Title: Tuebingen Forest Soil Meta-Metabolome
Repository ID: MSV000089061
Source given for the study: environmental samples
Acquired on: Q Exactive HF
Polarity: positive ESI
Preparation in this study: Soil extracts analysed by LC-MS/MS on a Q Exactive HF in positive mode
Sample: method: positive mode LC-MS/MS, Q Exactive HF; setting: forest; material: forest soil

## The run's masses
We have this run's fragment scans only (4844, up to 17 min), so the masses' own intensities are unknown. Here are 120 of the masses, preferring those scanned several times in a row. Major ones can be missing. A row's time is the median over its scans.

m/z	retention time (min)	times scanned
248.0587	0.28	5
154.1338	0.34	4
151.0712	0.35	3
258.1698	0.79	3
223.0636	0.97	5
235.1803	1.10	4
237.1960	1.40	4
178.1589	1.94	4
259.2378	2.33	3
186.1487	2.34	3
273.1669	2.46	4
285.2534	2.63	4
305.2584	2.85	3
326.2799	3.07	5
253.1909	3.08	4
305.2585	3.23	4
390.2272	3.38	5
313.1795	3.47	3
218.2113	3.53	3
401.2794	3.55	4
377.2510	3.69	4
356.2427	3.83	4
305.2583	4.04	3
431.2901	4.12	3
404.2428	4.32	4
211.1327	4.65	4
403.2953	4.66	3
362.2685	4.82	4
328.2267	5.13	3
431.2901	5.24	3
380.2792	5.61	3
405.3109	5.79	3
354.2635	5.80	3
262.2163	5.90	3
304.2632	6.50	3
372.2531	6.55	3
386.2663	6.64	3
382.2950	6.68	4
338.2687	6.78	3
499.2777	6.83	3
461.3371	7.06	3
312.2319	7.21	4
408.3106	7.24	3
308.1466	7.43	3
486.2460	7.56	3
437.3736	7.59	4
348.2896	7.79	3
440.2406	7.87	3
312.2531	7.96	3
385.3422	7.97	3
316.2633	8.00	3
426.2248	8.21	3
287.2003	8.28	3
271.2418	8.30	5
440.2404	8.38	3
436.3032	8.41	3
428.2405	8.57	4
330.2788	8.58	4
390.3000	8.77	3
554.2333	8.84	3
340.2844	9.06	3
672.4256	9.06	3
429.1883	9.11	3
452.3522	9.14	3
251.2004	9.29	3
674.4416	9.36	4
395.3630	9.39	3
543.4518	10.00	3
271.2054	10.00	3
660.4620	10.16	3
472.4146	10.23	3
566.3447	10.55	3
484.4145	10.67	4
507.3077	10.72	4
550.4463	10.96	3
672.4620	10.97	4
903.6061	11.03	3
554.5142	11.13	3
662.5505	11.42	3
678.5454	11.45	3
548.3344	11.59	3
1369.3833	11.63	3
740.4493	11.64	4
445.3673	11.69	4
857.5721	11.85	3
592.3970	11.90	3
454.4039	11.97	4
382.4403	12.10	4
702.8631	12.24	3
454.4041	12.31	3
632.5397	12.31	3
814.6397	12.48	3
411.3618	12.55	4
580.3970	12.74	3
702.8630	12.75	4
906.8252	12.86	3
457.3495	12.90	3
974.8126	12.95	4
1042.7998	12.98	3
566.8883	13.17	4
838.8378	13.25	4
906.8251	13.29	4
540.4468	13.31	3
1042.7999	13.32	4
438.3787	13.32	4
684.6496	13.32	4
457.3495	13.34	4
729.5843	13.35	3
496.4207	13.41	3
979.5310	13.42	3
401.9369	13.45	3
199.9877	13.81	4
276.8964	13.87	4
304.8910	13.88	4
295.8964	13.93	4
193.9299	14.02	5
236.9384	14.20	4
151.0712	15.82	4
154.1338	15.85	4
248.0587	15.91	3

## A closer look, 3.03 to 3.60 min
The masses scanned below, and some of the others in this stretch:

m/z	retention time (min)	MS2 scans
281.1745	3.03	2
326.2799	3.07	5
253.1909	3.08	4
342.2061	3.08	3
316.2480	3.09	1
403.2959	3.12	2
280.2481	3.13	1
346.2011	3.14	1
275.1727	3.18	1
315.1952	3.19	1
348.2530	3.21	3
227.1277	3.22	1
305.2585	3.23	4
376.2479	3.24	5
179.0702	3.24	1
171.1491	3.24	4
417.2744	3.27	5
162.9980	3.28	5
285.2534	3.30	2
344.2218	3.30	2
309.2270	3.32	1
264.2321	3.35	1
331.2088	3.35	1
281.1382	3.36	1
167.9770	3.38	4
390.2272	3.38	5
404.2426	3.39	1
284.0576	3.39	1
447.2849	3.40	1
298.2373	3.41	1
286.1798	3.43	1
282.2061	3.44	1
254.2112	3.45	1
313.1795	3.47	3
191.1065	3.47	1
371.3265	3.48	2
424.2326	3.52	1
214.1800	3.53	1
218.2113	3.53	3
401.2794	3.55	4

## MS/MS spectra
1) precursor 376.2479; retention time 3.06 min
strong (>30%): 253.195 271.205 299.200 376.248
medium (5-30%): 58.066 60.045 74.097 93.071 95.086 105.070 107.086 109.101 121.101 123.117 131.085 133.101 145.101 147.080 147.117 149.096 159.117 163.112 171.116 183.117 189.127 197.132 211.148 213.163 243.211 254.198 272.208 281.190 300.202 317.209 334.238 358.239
The ion is C22H34NO4+. Class: Prenol lipids.
Peaks:
93.071 = C7H9+
95.086 = C7H11+
105.070 = C8H9+
107.086 = C8H11+
109.101 = C8H13+
147.080 = C10H11O+
149.096 = C10H13O+
163.112 = C11H15O+
171.116 = C13H15+
183.117 = C14H15+
189.127 = C13H17O+
197.132 = C15H17+
211.148 = C16H19+
213.163 = C16H21+
243.211 = C18H27+
253.195 = C19H25+
271.205 = C19H27O+
281.190 = C20H25O+
334.238 = C20H32NO3+ loss of C2H2O
376.248 = precursor

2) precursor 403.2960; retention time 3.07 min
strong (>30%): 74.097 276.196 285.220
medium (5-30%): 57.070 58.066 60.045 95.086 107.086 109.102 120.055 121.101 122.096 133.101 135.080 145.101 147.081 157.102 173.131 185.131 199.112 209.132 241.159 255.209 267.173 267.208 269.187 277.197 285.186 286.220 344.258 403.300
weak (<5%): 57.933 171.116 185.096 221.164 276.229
Low-mass fragments fit 135.080 C9H11O+, 122.096 C8H12N+, 109.102 C8H13+, 107.086 C8H11+, 95.086 C7H11+, 57.070 C4H9+. No confident formula. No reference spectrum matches.

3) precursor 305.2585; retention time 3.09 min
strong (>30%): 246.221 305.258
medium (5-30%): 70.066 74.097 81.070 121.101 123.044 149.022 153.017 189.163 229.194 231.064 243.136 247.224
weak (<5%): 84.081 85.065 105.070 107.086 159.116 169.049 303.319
Ion C19H33N2O+, likely [M+H]+ of C19H32N2O; structure open.
Peaks:
70.066 = C4H8N+
74.097 = C4H12N+
81.070 = C6H9+
84.081 = C5H10N+
85.065 = C5H9O+
105.070 = C8H9+
107.086 = C8H11+
189.163 = C14H21+
229.194 = C17H25+ loss of C2H8N2O
246.221 = C17H28N+ loss of C2H5NO
305.258 = precursor

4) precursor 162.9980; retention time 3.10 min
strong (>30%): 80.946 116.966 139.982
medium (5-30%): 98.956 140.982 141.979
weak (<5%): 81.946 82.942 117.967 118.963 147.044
Likely inorganic or metal-containing ion.

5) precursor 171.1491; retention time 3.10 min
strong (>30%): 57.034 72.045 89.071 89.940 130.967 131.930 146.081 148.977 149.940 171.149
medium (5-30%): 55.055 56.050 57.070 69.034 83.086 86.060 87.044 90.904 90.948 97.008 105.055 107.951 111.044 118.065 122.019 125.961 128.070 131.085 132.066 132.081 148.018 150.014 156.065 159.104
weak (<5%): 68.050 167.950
Ion C9H19N2O+, likely [M+H]+ of C9H18N2O; structure open. Much of the strong signal is not assigned to this ion.

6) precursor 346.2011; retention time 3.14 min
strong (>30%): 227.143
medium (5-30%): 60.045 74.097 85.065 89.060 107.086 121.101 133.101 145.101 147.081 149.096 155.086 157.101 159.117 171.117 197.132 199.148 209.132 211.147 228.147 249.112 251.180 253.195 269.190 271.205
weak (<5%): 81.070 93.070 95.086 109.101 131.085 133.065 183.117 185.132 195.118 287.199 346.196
Tentative composition C20H28NO4+.
Peaks:
60.045 = C2H6NO+
74.097 = C4H12N+
81.070 = C6H9+
85.065 = C5H9O+
93.070 = C7H9+
95.086 = C7H11+
107.086 = C8H11+
109.101 = C8H13+
133.065 = C9H9O+
147.081 = C10H11O+
149.096 = C10H13O+
155.086 = C12H11+
157.101 = C12H13+
171.117 = C13H15+
183.117 = C14H15+
185.132 = C14H17+
195.118 = C15H15+
197.132 = C15H17+
199.148 = C15H19+
209.132 = C16H17+
227.143 = C16H19O+
249.112 = C14H17O4+ loss of C6H11N
251.180 = C19H23+ loss of CH5NO4
253.195 = C19H25+ loss of CH3NO4
269.190 = C19H25O+ loss of CH3NO3
271.205 = C19H27O+ loss of CHNO3

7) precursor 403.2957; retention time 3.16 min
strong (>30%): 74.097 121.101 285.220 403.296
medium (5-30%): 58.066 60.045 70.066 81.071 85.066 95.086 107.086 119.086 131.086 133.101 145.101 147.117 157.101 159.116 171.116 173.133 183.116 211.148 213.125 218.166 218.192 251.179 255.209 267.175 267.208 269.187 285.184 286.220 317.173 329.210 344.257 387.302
Low-mass fragments fit 119.086 C9H11+, 107.086 C8H11+, 95.086 C7H11+, 70.066 C4H8N+. No confident formula. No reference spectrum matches.

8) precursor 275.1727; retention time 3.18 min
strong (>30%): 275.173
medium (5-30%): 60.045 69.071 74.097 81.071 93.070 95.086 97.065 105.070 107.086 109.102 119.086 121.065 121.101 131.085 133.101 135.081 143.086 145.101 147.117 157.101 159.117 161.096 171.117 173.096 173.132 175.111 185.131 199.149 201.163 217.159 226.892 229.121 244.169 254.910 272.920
Low-mass fragments fit 135.081 C9H11O+, 121.065 C8H9O+, 119.086 C9H11+, 109.102 C8H13+, 107.086 C8H11+, 105.070 C8H9+, 97.065 C6H9O+, 95.086 C7H11+, 93.070 C7H9+. No confident formula. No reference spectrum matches.

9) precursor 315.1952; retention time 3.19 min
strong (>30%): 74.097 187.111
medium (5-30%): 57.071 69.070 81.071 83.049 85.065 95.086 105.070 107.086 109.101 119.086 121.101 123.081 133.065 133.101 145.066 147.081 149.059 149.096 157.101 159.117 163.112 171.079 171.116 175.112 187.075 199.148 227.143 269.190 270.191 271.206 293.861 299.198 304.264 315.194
The ion is C20H27O3+.
Peaks:
57.071 = C4H9+
69.070 = C5H9+
81.071 = C6H9+
83.049 = C5H7O+
85.065 = C5H9O+
95.086 = C7H11+
105.070 = C8H9+
107.086 = C8H11+
109.101 = C8H13+
119.086 = C9H11+
123.081 = C8H11O+
133.065 = C9H9O+
145.066 = C10H9O+
147.081 = C10H11O+
149.059 = C9H9O2+
149.096 = C10H13O+
157.101 = C12H13+
163.112 = C11H15O+
171.116 = C13H15+
175.112 = C12H15O+
187.075 = C12H11O2+
187.111 = C13H15O+
199.148 = C15H19+
227.143 = C16H19O+ loss of C4H8O2
269.190 = C19H25O+ loss of CH2O2
271.206 = C19H27O+ loss of CO2
315.194 = precursor

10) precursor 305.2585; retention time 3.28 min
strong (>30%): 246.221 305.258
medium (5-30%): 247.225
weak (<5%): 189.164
Ion C19H33N2O+, likely [M+H]+ of C19H32N2O; structure open.
Peaks:
189.164 = C14H21+
246.221 = C17H28N+ loss of C2H5NO
305.258 = precursor

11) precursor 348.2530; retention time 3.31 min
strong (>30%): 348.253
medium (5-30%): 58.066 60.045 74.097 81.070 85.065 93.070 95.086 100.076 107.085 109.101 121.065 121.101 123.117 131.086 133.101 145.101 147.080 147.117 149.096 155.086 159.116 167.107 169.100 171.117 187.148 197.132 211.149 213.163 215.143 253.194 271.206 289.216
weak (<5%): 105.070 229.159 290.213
The ion is C21H34NO3+.
Peaks:
58.066 = C3H8N+
60.045 = C2H6NO+
74.097 = C4H12N+
81.070 = C6H9+
85.065 = C5H9O+
93.070 = C7H9+
95.086 = C7H11+
100.076 = C5H10NO+
105.070 = C8H9+
107.085 = C8H11+
109.101 = C8H13+
121.065 = C8H9O+
147.080 = C10H11O+
149.096 = C10H13O+
155.086 = C12H11+
167.107 = C10H15O2+
169.100 = C13H13+
171.117 = C13H15+
187.148 = C14H19+
213.163 = C16H21+
215.143 = C15H19O+
229.159 = C16H21O+
271.206 = C19H27O+ loss of C2H7NO2
289.216 = C19H29O2+ loss of C2H5NO
290.213 = C18H28NO2+ loss of C3H6O
348.253 = precursor

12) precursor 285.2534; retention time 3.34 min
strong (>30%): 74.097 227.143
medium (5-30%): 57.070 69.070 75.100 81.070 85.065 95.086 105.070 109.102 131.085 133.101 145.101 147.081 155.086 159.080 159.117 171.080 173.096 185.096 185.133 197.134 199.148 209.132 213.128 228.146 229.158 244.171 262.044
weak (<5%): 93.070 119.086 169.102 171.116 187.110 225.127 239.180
Tentative composition C16H33N2O2+. Another ion of the same compound would help confirm this.
Peaks:
57.070 = C4H9+
69.070 = C5H9+
74.097 = C4H12N+
81.070 = C6H9+
85.065 = C5H9O+
93.070 = C7H9+
95.086 = C7H11+
105.070 = C8H9+
109.102 = C8H13+
119.086 = C9H11+
147.081 = C10H11O+

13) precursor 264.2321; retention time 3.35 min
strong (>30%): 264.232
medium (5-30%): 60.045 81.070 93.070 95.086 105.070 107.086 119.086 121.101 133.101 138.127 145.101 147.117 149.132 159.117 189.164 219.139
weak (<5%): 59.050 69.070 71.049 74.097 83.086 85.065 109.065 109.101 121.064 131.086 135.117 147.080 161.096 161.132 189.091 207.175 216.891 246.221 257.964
Tentative composition C17H30NO+.
Peaks:
59.050 = C3H7O+
60.045 = C2H6NO+
69.070 = C5H9+
71.049 = C4H7O+
74.097 = C4H12N+
81.070 = C6H9+
83.086 = C6H11+
85.065 = C5H9O+
93.070 = C7H9+
95.086 = C7H11+
105.070 = C8H9+
107.086 = C8H11+
109.065 = C7H9O+
109.101 = C8H13+
119.086 = C9H11+
121.064 = C8H9O+
138.127 = C9H16N+
149.132 = C11H17+
161.132 = C12H17+
189.164 = C14H21+ loss of C3H9NO
207.175 = C14H23O+ loss of C3H7N
246.221 = C17H28N+ loss of H2O
264.232 = precursor

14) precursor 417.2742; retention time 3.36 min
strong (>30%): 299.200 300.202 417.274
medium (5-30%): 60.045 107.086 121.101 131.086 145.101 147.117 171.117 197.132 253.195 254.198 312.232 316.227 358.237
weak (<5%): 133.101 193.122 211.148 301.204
The ion is C24H37N2O4+. Another ion of the same compound would help confirm this.
Peaks:
60.045 = C2H6NO+
107.086 = C8H11+
171.117 = C13H15+
193.122 = C12H17O2+
197.132 = C15H17+
253.195 = C19H25+
299.200 = C20H27O2+
312.232 = C21H30NO+
316.227 = C20H30NO2+
358.237 = C22H32NO3+ loss of C2H5NO
417.274 = precursor

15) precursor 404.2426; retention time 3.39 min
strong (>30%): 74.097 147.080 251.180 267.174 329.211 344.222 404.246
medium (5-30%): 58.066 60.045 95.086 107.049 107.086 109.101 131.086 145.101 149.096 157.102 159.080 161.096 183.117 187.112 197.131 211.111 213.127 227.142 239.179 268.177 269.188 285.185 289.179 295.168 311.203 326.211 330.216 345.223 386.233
The ion is C23H34NO5+.
Peaks:
58.066 = C3H8N+
60.045 = C2H6NO+
74.097 = C4H12N+
95.086 = C7H11+
107.049 = C7H7O+
107.086 = C8H11+
109.101 = C8H13+
147.080 = C10H11O+
149.096 = C10H13O+
157.102 = C12H13+
159.080 = C11H11O+
161.096 = C11H13O+
183.117 = C14H15+
187.112 = C13H15O+
211.111 = C15H15O+
213.127 = C15H17O+
239.179 = C18H23+
251.180 = C19H23+
267.174 = C19H23O+
285.185 = C19H25O2+
289.179 = C18H25O3+
295.168 = C20H23O2+
326.211 = C21H28NO2+ loss of C2H6O3
329.211 = C21H29O3+ loss of C2H5NO2
344.222 = C21H30NO3+ loss of C2H4O2
386.233 = C23H32NO4+ loss of H2O
404.246 = precursor

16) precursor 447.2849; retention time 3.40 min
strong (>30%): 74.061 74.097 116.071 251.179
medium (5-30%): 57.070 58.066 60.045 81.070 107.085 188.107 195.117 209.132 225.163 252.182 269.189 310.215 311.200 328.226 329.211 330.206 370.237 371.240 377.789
The ion is C25H39N2O5+. Another ion of the same compound would help confirm this.
Peaks:
57.070 = C4H9+
58.066 = C3H8N+
60.045 = C2H6NO+
74.061 = C3H8NO+
74.097 = C4H12N+
81.070 = C6H9+
107.085 = C8H11+
116.071 = C5H10NO2+
188.107 = C12H14NO+
195.117 = C15H15+
209.132 = C16H17+
251.179 = C19H23+
311.200 = C21H27O2+
329.211 = C21H29O3+
330.206 = C20H28NO3+
370.237 = C23H32NO3+ loss of C2H7NO2

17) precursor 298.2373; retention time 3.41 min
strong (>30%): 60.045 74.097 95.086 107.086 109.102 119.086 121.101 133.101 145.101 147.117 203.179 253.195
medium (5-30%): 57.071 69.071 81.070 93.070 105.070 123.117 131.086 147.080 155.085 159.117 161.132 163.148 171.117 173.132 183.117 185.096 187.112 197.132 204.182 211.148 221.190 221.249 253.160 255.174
The ion is C17H32NO3+.
Peaks:
57.071 = C4H9+
69.071 = C5H9+
81.070 = C6H9+
93.070 = C7H9+
95.086 = C7H11+
105.070 = C8H9+
107.086 = C8H11+
109.102 = C8H13+
119.086 = C9H11+
147.080 = C10H11O+
155.085 = C12H11+
161.132 = C12H17+
163.148 = C12H19+
203.179 = C15H23+
221.190 = C15H25O+ loss of C2H7NO2

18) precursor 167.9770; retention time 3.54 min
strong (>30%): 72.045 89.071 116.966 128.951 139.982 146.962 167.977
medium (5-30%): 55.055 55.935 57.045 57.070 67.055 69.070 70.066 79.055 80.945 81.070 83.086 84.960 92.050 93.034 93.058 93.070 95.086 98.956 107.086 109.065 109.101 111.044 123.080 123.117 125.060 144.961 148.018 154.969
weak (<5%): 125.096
Mass differences fit CO to 139.982. No confident formula. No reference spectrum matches.

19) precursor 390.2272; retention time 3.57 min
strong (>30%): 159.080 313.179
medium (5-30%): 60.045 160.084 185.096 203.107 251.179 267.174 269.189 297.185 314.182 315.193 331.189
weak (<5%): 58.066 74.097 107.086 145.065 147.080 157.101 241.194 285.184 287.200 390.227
Ion C22H32NO5+, likely [M+NH4]+ of C22H28O5; structure open.
Structure candidates for C22H28O5 [M+NH4]+, most likely first:
CC(=O)OC(C)(C)c1ccc2c(c1)C(=O)CC1C(C)(C(=O)O)CCCC21C (0.37)
C=C1C(=O)C23CCC1CC2C12CCCC(C)(COC1=O)C2CC3OC(C)=O (0.06)
something else (0.57)
Peaks:
145.065 = C10H9O+
157.101 = C12H13+
159.080 = C11H11O+
185.096 = C13H13O+
203.107 = C13H15O2+
251.179 = C19H23+
267.174 = C19H23O+
269.189 = C19H25O+
297.185 = C20H25O2+ loss of C2H7NO3
313.179 = C20H25O3+ loss of C2H7NO2
390.227 = precursor

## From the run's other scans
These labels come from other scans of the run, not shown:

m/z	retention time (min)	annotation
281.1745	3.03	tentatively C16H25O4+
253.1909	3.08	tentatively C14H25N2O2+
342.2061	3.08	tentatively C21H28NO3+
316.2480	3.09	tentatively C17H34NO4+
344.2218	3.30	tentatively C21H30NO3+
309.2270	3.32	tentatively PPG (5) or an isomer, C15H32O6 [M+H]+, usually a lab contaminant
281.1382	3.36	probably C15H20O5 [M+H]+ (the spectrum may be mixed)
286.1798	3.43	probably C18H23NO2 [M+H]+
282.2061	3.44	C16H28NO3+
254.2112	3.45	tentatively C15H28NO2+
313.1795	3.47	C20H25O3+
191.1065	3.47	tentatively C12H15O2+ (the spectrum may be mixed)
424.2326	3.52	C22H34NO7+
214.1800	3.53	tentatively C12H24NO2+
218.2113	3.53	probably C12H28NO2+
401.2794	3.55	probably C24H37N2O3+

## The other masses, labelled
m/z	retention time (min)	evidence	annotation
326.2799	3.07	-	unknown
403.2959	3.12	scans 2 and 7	unknown
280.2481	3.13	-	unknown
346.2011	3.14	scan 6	tentatively C20H28NO4+
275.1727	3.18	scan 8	unknown
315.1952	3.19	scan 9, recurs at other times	C20H27O3+ (perhaps background, or a peak's tail)
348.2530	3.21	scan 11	C21H34NO3+
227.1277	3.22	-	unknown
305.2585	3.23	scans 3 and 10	probably C19H32N2O [M+H]+
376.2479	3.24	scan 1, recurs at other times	C22H34NO4+ (perhaps background, or a peak's tail)
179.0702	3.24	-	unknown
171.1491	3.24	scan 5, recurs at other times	probably C9H18N2O [M+H]+ (the spectrum may be mixed) (perhaps background, or a peak's tail)
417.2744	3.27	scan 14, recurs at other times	probably C24H37N2O4+ (perhaps background, or a peak's tail)
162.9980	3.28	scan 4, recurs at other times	probably an inorganic or metal-containing ion (perhaps background, or a peak's tail)
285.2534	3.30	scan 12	tentatively C16H33N2O2+
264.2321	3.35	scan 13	tentatively C17H30NO+
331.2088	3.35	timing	probably [M+Na]+ of the molecule that gives 309.2270 (tentatively PPG (5) or an isomer), usually a lab contaminant
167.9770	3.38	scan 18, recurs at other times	unknown (perhaps background, or a peak's tail)
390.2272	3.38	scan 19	probably C22H28O5 [M+NH4]+
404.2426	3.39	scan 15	C23H34NO5+
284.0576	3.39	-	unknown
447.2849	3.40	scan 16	probably C25H39N2O5+
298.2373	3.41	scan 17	C17H32NO3+
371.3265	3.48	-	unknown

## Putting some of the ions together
- At 3.32 min, 2 masses probably come from one molecule, tentatively PPG (5) or an isomer (C15H32O6), usually a lab contaminant: 309.2270 [M+H]+ and 331.2088 [M+Na]+.